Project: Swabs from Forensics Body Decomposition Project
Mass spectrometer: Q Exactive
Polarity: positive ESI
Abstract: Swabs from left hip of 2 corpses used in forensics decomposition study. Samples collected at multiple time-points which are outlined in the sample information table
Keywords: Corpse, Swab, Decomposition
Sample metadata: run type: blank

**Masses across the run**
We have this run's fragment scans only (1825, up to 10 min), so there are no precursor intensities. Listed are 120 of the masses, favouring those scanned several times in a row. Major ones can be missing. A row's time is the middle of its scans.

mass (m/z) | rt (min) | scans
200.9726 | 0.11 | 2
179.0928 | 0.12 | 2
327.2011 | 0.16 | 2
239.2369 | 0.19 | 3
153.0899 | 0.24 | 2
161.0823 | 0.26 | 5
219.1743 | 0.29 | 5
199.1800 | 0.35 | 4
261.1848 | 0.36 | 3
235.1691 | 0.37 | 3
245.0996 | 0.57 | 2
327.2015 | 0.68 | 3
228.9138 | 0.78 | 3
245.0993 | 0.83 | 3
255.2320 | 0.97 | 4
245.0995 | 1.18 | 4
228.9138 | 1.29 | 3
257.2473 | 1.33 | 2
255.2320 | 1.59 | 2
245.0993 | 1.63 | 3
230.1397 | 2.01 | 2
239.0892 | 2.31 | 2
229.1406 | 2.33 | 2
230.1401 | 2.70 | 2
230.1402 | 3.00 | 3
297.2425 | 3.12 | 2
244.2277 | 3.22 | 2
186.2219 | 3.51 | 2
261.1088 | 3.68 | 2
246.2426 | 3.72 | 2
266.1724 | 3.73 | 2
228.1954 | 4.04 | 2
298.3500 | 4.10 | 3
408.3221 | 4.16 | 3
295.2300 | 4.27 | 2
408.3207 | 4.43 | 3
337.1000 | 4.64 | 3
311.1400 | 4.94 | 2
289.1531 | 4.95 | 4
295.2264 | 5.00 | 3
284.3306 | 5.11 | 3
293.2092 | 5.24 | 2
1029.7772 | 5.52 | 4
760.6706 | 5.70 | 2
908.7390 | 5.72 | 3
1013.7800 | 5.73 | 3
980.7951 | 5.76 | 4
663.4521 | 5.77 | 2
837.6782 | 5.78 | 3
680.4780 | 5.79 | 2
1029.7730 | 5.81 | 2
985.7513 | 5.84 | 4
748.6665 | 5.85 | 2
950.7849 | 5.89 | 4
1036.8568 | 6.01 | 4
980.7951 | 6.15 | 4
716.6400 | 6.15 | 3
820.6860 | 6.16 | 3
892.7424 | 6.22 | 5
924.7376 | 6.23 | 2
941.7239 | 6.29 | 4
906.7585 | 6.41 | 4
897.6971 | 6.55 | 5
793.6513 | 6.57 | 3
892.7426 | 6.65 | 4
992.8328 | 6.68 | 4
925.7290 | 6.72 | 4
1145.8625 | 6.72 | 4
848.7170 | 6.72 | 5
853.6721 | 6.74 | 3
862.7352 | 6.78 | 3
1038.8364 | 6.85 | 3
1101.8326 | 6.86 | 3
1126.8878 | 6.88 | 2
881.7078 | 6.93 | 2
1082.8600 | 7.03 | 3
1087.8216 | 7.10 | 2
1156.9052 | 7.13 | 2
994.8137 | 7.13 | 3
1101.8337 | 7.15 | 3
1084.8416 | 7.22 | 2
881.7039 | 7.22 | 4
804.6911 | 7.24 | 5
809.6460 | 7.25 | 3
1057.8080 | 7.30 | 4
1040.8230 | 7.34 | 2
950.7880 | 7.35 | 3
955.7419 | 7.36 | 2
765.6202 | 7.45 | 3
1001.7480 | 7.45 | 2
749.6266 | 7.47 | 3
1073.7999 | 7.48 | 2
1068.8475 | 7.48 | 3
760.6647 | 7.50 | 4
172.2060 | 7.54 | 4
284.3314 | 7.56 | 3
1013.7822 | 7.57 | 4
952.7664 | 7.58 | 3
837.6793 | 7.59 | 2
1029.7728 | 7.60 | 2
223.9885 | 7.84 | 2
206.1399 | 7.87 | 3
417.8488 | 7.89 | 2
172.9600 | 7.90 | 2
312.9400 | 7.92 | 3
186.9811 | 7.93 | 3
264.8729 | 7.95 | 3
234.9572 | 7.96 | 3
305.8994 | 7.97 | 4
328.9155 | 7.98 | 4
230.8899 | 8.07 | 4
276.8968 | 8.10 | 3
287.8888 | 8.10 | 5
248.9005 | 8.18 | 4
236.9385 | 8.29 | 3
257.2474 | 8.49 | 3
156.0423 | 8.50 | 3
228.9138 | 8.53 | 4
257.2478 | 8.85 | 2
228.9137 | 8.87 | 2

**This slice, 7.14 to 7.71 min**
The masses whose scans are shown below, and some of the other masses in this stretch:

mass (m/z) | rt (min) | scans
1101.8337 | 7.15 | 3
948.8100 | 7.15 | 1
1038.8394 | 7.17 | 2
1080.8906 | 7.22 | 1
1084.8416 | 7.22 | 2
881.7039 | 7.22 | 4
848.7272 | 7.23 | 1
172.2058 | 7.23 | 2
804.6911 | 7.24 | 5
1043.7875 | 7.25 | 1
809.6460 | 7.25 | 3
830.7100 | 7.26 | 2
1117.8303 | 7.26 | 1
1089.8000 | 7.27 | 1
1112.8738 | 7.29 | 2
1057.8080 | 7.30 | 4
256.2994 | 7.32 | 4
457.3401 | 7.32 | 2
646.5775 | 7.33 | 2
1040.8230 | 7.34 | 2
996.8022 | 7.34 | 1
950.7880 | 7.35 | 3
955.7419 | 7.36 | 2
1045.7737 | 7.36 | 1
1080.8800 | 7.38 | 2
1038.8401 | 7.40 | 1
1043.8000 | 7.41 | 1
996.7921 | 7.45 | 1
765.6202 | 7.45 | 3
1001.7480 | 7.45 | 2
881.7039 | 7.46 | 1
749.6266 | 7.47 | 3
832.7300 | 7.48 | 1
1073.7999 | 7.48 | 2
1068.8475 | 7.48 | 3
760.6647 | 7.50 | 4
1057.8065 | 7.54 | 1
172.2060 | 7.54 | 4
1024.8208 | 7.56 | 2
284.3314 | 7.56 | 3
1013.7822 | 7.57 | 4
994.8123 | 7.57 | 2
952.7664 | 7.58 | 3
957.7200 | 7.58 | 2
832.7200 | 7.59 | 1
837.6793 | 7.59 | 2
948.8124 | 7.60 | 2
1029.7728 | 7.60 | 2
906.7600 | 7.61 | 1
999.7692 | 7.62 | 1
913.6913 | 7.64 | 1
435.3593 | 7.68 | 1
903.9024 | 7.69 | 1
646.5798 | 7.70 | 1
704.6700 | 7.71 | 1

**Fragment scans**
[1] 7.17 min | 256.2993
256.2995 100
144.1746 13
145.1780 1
The ion is C17H38N+. Likely class: Organonitrogen compounds.
Peak assignments:
  144.1746 C9H22N+
  256.2995 C17H38N+ (precursor)

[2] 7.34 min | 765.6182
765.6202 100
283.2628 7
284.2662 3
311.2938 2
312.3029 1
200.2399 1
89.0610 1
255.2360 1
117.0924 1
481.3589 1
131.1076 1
Likely CCCCCCCCCCCCCCCCCC(=O)OCCOCCOCCOCCOCCOC(=O)CCCCCCCCCCCCCCC or a close isomer (C44H86O8, [M+Na]+). Likely class: Glycerolipids. Another ion of the same compound would help confirm this.
Peak assignments:
  117.0924 C6H13O2+
  131.1076 C7H15O2+
  283.2628 C18H35O2+
  311.2938 C20H39O2+
  765.6202 C44H86NaO8+ (precursor)

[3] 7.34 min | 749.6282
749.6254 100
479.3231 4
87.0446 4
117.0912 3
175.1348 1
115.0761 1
Low-mass fragments fit 87.0446 C4H7O2+. Candidate ion formulas, none certain: C41H85N2O9+ 0.11.

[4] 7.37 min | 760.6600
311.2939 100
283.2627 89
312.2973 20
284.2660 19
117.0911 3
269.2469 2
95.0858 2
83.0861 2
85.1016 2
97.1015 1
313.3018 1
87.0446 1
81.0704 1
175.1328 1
Comes out with scan 2, and the two masses fit one molecule, C44H86O8, as [M+Na]+ there and [M+NH4]+ here. Likely CCCCCCCCCCCCCCCCCC(=O)OCCOCCOCCOCCOCCOC(=O)CCCCCCCCCCCCCCC or a close isomer (C44H86O8, [M+NH4]+). Likely class: Glycerolipids.
Peak assignments:
  283.2627 C18H35O2+
  311.2939 C20H39O2+

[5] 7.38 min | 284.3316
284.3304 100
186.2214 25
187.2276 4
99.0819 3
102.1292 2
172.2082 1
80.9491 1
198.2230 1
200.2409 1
Ion formula probably C19H42N+.
Peak assignments:
  102.1292 C6H16N+
  186.2214 C12H28N+ (loss of C7H14)
  284.3304 C19H42N+ (precursor)

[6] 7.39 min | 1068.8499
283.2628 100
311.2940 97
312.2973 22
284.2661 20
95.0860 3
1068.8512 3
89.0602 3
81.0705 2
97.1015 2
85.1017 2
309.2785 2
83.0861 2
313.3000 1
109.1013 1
Likely CCCCCCCCCCCCCCCCCC(=O)OCCOCCOCCOCCOCCOCCOCCOCCOCCOCCOCCOCCOC(=O)CCCCCCCCCCCCCCC or a close isomer (C58H114O15, [M+NH4]+).
Peak assignments:
  283.2628 C18H35O2+
  311.2940 C20H39O2+
  1068.8512 C58H118NO15+ (precursor)

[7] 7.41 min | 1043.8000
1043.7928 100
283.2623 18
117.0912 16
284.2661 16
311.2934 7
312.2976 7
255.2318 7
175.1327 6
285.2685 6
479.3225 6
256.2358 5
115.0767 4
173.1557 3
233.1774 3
Low-mass fragments fit 115.0767 C6H11O2+.

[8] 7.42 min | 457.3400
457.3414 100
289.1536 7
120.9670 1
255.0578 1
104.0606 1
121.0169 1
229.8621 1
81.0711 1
Ion formula probably C24H51NaO4P+. This scan alone may not settle the call.
Candidates for C24H51O4P [M+Na]+, with the chance of each:
  didodecyl hydrogen phosphate, CCCCCCCCCCCCOP(=O)(O)OCCCCCCCCCCCC, p=0.12
  Tris(2-ethylhexyl)phosphate, CCCCC(CC)COP(=O)(OCC(CC)CCCC)OCC(CC)CCCC, p=0.03
  not listed, p=0.85
Peak assignments:
  81.0711 C6H9+
  289.1536 C12H27NaO4P+
  457.3414 C24H51NaO4P+ (precursor)

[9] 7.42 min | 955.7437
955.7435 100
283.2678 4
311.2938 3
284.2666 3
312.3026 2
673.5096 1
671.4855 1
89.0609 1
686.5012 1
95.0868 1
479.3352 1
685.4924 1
Low-mass fragments fit 95.0868 C7H11+, 89.0609 C4H9O2+. Possible markers: 89.0609 (polyethylene glycol unit).

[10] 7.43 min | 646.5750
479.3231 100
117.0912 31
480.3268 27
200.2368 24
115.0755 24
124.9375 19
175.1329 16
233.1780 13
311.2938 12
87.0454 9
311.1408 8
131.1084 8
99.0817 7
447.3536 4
Low-mass fragments fit 99.0817 C6H11O+, 87.0454 C4H7O2+.

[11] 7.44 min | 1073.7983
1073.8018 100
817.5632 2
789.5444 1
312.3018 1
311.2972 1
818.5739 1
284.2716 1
Comes out with scan 6, and the two masses fit one molecule, C58H114O15, as [M+NH4]+ there and [M+Na]+ here. [M+Na]+ of C58H114O15; a weak lead is CCCCCCCCCCCCCCCCCC(=O)OCCOCCOCCOCCOCCOCCOCCOCCOCCOCCOCCOCCOC(=O)CCCCCCCCCCCCCCC or something close to it.
Peak assignments:
  311.2972 C20H39O2+
  817.5632 C42H82NaO13+
  1073.8018 C58H114NaO15+ (precursor)

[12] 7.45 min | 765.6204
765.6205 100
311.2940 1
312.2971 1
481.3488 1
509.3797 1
Likely CCCCCCCCCCCCCCCCCC(=O)OCCOCCOCCOCCOCCOC(=O)CCCCCCCCCCCCCCC or a close isomer (C44H86O8, [M+Na]+). Likely class: Glycerolipids. Another ion of the same compound would help confirm this.
Peak assignments:
  311.2940 C20H39O2+
  481.3488 C26H50NaO6+
  509.3797 C28H54NaO6+
  765.6205 C44H86NaO8+ (precursor)

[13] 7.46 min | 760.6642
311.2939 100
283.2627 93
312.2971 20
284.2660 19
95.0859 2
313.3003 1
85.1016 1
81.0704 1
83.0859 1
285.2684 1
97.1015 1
Appears at about the same time as scan 2, and together they fit one molecule, C44H86O8, as [M+Na]+ there and [M+NH4]+ here. Likely CCCCCCCCCCCCCCCCCC(=O)OCCOCCOCCOCCOCCOC(=O)CCCCCCCCCCCCCCC or a close isomer (C44H86O8, [M+NH4]+). Likely class: Glycerolipids.
Peak assignments:
  283.2627 C18H35O2+
  311.2939 C20H39O2+

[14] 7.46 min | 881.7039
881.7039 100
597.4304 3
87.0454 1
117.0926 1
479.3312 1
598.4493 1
Ion formula probably C50H98NaO10+. This scan alone may not settle the call.

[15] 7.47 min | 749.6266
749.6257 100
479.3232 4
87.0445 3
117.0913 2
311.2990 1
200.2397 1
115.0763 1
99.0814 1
Low-mass fragments fit 99.0814 C6H11O+, 87.0445 C4H7O2+. Candidate ion formulas, none certain: C41H85N2O9+ 0.17.

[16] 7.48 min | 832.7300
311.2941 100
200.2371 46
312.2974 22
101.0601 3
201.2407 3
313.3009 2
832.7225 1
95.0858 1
Ion formula probably C48H98NO9+.
Peak assignments:
  200.2371 C13H30N+
  311.2941 C20H39O2+
  832.7225 C48H98NO9+ (precursor)

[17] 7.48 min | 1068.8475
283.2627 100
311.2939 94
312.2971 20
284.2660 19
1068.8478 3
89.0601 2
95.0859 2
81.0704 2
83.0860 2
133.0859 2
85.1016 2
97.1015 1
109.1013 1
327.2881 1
Likely CCCCCCCCCCCCCCCCCC(=O)OCCOCCOCCOCCOCCOCCOCCOCCOCCOCCOCCOCCOC(=O)CCCCCCCCCCCCCCC or a close isomer (C58H114O15, [M+NH4]+).
Peak assignments:
  283.2627 C18H35O2+
  311.2939 C20H39O2+
  1068.8478 C58H118NO15+ (precursor)

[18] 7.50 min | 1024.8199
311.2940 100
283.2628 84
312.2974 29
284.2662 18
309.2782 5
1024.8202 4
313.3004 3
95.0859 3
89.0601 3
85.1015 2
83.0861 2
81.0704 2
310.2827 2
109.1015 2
Ion formula probably C56H114NO14+.
Candidates for C56H110O14 [M+NH4]+, with the chance of each:
  CCCCCCCCCCCCCCCCCC(=O)OCCOCCOCCOCCOCCOCCOCCOCCOCCOCCOCCOC(=O)CCCCCCCCCCCCCCC, p=0.53
  not listed, p=0.47
Peak assignments:
  283.2628 C18H35O2+
  309.2782 C20H37O2+
  311.2940 C20H39O2+
  1024.8202 C56H114NO14+ (precursor)

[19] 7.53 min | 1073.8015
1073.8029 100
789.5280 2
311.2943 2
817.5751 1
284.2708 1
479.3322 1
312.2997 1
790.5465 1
Elutes with scan 6, and together they fit one molecule, C58H114O15, as [M+NH4]+ there and [M+Na]+ here. The ion is then C58H114NaO15+.
Peak assignments:
  311.2943 C20H39O2+
  1073.8029 C58H114NaO15+ (precursor)

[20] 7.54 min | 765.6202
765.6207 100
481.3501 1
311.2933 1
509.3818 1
Likely CCCCCCCCCCCCCCCCCC(=O)OCCOCCOCCOCCOCCOC(=O)CCCCCCCCCCCCCCC or a close isomer (C44H86O8, [M+Na]+). Another ion of the same compound would help confirm this.
Peak assignments:
  311.2933 C20H39O2+
  481.3501 C26H50NaO6+
  509.3818 C28H54NaO6+
  765.6207 C44H86NaO8+ (precursor)

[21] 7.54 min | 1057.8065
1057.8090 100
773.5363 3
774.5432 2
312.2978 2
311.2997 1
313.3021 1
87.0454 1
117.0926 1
Low-mass fragments fit 117.0926 C6H13O2+, 87.0454 C4H7O2+.

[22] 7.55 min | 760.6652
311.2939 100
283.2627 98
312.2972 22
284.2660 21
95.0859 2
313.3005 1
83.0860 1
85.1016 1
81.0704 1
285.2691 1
This mass peaks at the same time as that of scan 2, and together they fit one molecule, C44H86O8, as [M+Na]+ there and [M+NH4]+ here. Likely CCCCCCCCCCCCCCCCCC(=O)OCCOCCOCCOCCOCCOC(=O)CCCCCCCCCCCCCCC or a close isomer (C44H86O8, [M+NH4]+). Likely class: Glycerolipids.
Peak assignments:
  283.2627 C18H35O2+
  311.2939 C20H39O2+

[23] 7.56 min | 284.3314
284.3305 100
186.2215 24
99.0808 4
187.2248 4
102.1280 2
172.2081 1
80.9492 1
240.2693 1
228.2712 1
Ion formula probably C19H42N+.
Peak assignments:
  102.1280 C6H16N+
  186.2215 C12H28N+ (loss of C7H14)
  284.3305 C19H42N+ (precursor)

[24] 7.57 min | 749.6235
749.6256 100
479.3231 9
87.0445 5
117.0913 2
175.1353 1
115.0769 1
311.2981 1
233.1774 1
Low-mass fragments fit 115.0769 C6H11O2+, 87.0445 C4H7O2+. Candidate ion formulas, none certain: C41H85N2O9+ 0.17.

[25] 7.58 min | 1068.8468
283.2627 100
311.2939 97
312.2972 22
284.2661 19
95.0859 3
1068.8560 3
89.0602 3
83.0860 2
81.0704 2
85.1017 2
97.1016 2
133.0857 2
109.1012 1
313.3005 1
Likely CCCCCCCCCCCCCCCCCC(=O)OCCOCCOCCOCCOCCOCCOCCOCCOCCOCCOCCOCCOC(=O)CCCCCCCCCCCCCCC or a close isomer (C58H114O15, [M+NH4]+).
Peak assignments:
  283.2627 C18H35O2+
  311.2939 C20H39O2+
  1068.8560 C58H118NO15+ (precursor)

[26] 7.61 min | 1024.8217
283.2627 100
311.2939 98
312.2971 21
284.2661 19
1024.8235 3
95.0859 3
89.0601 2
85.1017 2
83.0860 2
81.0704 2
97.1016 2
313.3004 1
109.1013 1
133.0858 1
Ion formula probably C56H114NO14+.
Candidates for C56H110O14 [M+NH4]+, with the chance of each:
  CCCCCCCCCCCCCCCCCC(=O)OCCOCCOCCOCCOCCOCCOCCOCCOCCOCCOCCOC(=O)CCCCCCCCCCCCCCC, p=0.53
  not listed, p=0.47
Peak assignments:
  283.2627 C18H35O2+
  311.2939 C20H39O2+
  1024.8235 C56H114NO14+ (precursor)

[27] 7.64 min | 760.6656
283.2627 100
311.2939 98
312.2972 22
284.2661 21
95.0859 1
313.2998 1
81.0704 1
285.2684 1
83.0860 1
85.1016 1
This mass peaks at the same time as that of scan 2, and the two masses fit one molecule, C44H86O8, as [M+Na]+ there and [M+NH4]+ here. Likely CCCCCCCCCCCCCCCCCC(=O)OCCOCCOCCOCCOCCOC(=O)CCCCCCCCCCCCCCC or a close isomer (C44H86O8, [M+NH4]+). Likely class: Glycerolipids.
Peak assignments:
  283.2627 C18H35O2+
  311.2939 C20H39O2+

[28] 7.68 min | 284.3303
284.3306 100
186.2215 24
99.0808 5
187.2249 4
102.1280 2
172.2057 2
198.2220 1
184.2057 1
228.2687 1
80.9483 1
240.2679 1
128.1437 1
Ion formula probably C19H42N+.
Peak assignments:
  102.1280 C6H16N+
  172.2057 C11H26N+
  186.2215 C12H28N+ (loss of C7H14)
  198.2220 C13H28N+ (loss of C6H14)
  284.3306 C19H42N+ (precursor)

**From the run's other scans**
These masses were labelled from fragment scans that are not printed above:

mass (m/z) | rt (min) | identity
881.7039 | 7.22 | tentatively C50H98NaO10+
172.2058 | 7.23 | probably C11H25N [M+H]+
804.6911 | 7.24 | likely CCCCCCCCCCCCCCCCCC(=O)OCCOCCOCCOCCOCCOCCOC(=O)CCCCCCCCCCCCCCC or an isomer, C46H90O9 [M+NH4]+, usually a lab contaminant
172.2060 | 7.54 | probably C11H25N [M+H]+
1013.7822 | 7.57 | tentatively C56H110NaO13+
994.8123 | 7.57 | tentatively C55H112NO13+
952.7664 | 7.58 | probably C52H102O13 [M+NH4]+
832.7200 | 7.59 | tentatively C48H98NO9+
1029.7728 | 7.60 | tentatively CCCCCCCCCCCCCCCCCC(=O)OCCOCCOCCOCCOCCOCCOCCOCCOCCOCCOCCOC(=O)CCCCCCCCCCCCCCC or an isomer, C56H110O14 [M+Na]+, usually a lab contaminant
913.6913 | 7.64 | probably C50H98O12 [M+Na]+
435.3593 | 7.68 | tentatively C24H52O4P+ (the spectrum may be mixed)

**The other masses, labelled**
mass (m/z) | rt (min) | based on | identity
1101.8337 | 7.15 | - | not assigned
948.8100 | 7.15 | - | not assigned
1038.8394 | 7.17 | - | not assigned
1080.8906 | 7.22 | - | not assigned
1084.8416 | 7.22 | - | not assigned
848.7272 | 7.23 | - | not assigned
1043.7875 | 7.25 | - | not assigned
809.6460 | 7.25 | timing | probably [M+Na]+ of the molecule that gives 804.6911 (C46H90O9), usually a lab contaminant
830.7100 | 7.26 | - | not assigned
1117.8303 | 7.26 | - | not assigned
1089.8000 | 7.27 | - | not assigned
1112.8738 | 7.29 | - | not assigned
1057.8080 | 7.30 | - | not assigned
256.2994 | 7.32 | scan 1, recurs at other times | C17H38N+ (perhaps background, or a peak's tail)
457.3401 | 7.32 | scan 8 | tentatively C24H51NaO4P+
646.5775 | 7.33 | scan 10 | not assigned
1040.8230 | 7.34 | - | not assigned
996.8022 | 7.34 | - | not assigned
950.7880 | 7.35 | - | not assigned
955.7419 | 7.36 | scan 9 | not assigned
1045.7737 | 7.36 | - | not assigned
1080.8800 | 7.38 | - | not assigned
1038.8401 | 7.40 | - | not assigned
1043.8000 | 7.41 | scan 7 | not assigned
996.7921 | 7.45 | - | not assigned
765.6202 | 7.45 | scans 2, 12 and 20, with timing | probably [M+Na]+ of the molecule that gives 760.6647 (C44H86O8), usually a lab contaminant
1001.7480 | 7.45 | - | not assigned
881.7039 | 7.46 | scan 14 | tentatively C50H98NaO10+
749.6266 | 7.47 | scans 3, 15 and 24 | not assigned
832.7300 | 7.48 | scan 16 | tentatively C48H98NO9+
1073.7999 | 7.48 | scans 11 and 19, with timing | probably [M+Na]+ of the molecule that gives 1068.8475 (C58H114O15), usually a lab contaminant
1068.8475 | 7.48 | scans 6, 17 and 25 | likely CCCCCCCCCCCCCCCCCC(=O)OCCOCCOCCOCCOCCOCCOCCOCCOCCOCCOCCOCCOC(=O)CCCCCCCCCCCCCCC or an isomer, C58H114O15 [M+NH4]+, usually a lab contaminant
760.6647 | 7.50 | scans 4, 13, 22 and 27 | likely CCCCCCCCCCCCCCCCCC(=O)OCCOCCOCCOCCOCCOC(=O)CCCCCCCCCCCCCCC or an isomer, C44H86O8 [M+NH4]+, usually a lab contaminant
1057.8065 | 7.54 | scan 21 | not assigned
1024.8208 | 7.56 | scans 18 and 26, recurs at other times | tentatively C56H114NO14+ (perhaps background, or a peak's tail)
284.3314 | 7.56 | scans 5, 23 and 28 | tentatively C19H42N+
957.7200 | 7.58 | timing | probably [M+Na]+ of the molecule that gives 952.7664 (C52H102O13)
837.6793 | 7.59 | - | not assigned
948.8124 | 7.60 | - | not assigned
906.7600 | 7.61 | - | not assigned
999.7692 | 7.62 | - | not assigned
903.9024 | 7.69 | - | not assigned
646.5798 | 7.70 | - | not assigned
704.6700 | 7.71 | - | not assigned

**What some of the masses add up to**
- At 7.24 min, 2 masses probably come from one molecule, likely CCCCCCCCCCCCCCCCCC(=O)OCCOCCOCCOCCOCCOCCOC(=O)CCCCCCCCCCCCCCC or an isomer (C46H90O9), usually a lab contaminant: 804.6911 [M+NH4]+ and 809.6460 [M+Na]+.
- At 7.48 min, 2 masses probably come from one molecule, likely CCCCCCCCCCCCCCCCCC(=O)OCCOCCOCCOCCOCCOCCOCCOCCOCCOCCOCCOCCOC(=O)CCCCCCCCCCCCCCC or an isomer (C58H114O15), usually a lab contaminant: 1068.8475 [M+NH4]+ and 1073.7999 [M+Na]+.
- At 7.50 min, 2 masses probably come from one molecule, likely CCCCCCCCCCCCCCCCCC(=O)OCCOCCOCCOCCOCCOC(=O)CCCCCCCCCCCCCCC or an isomer (C44H86O8), usually a lab contaminant: 760.6647 [M+NH4]+ and 765.6202 [M+Na]+.
- At 7.58 min, 2 masses probably come from one molecule, C52H102O13: 952.7664 [M+NH4]+ and 957.7200 [M+Na]+.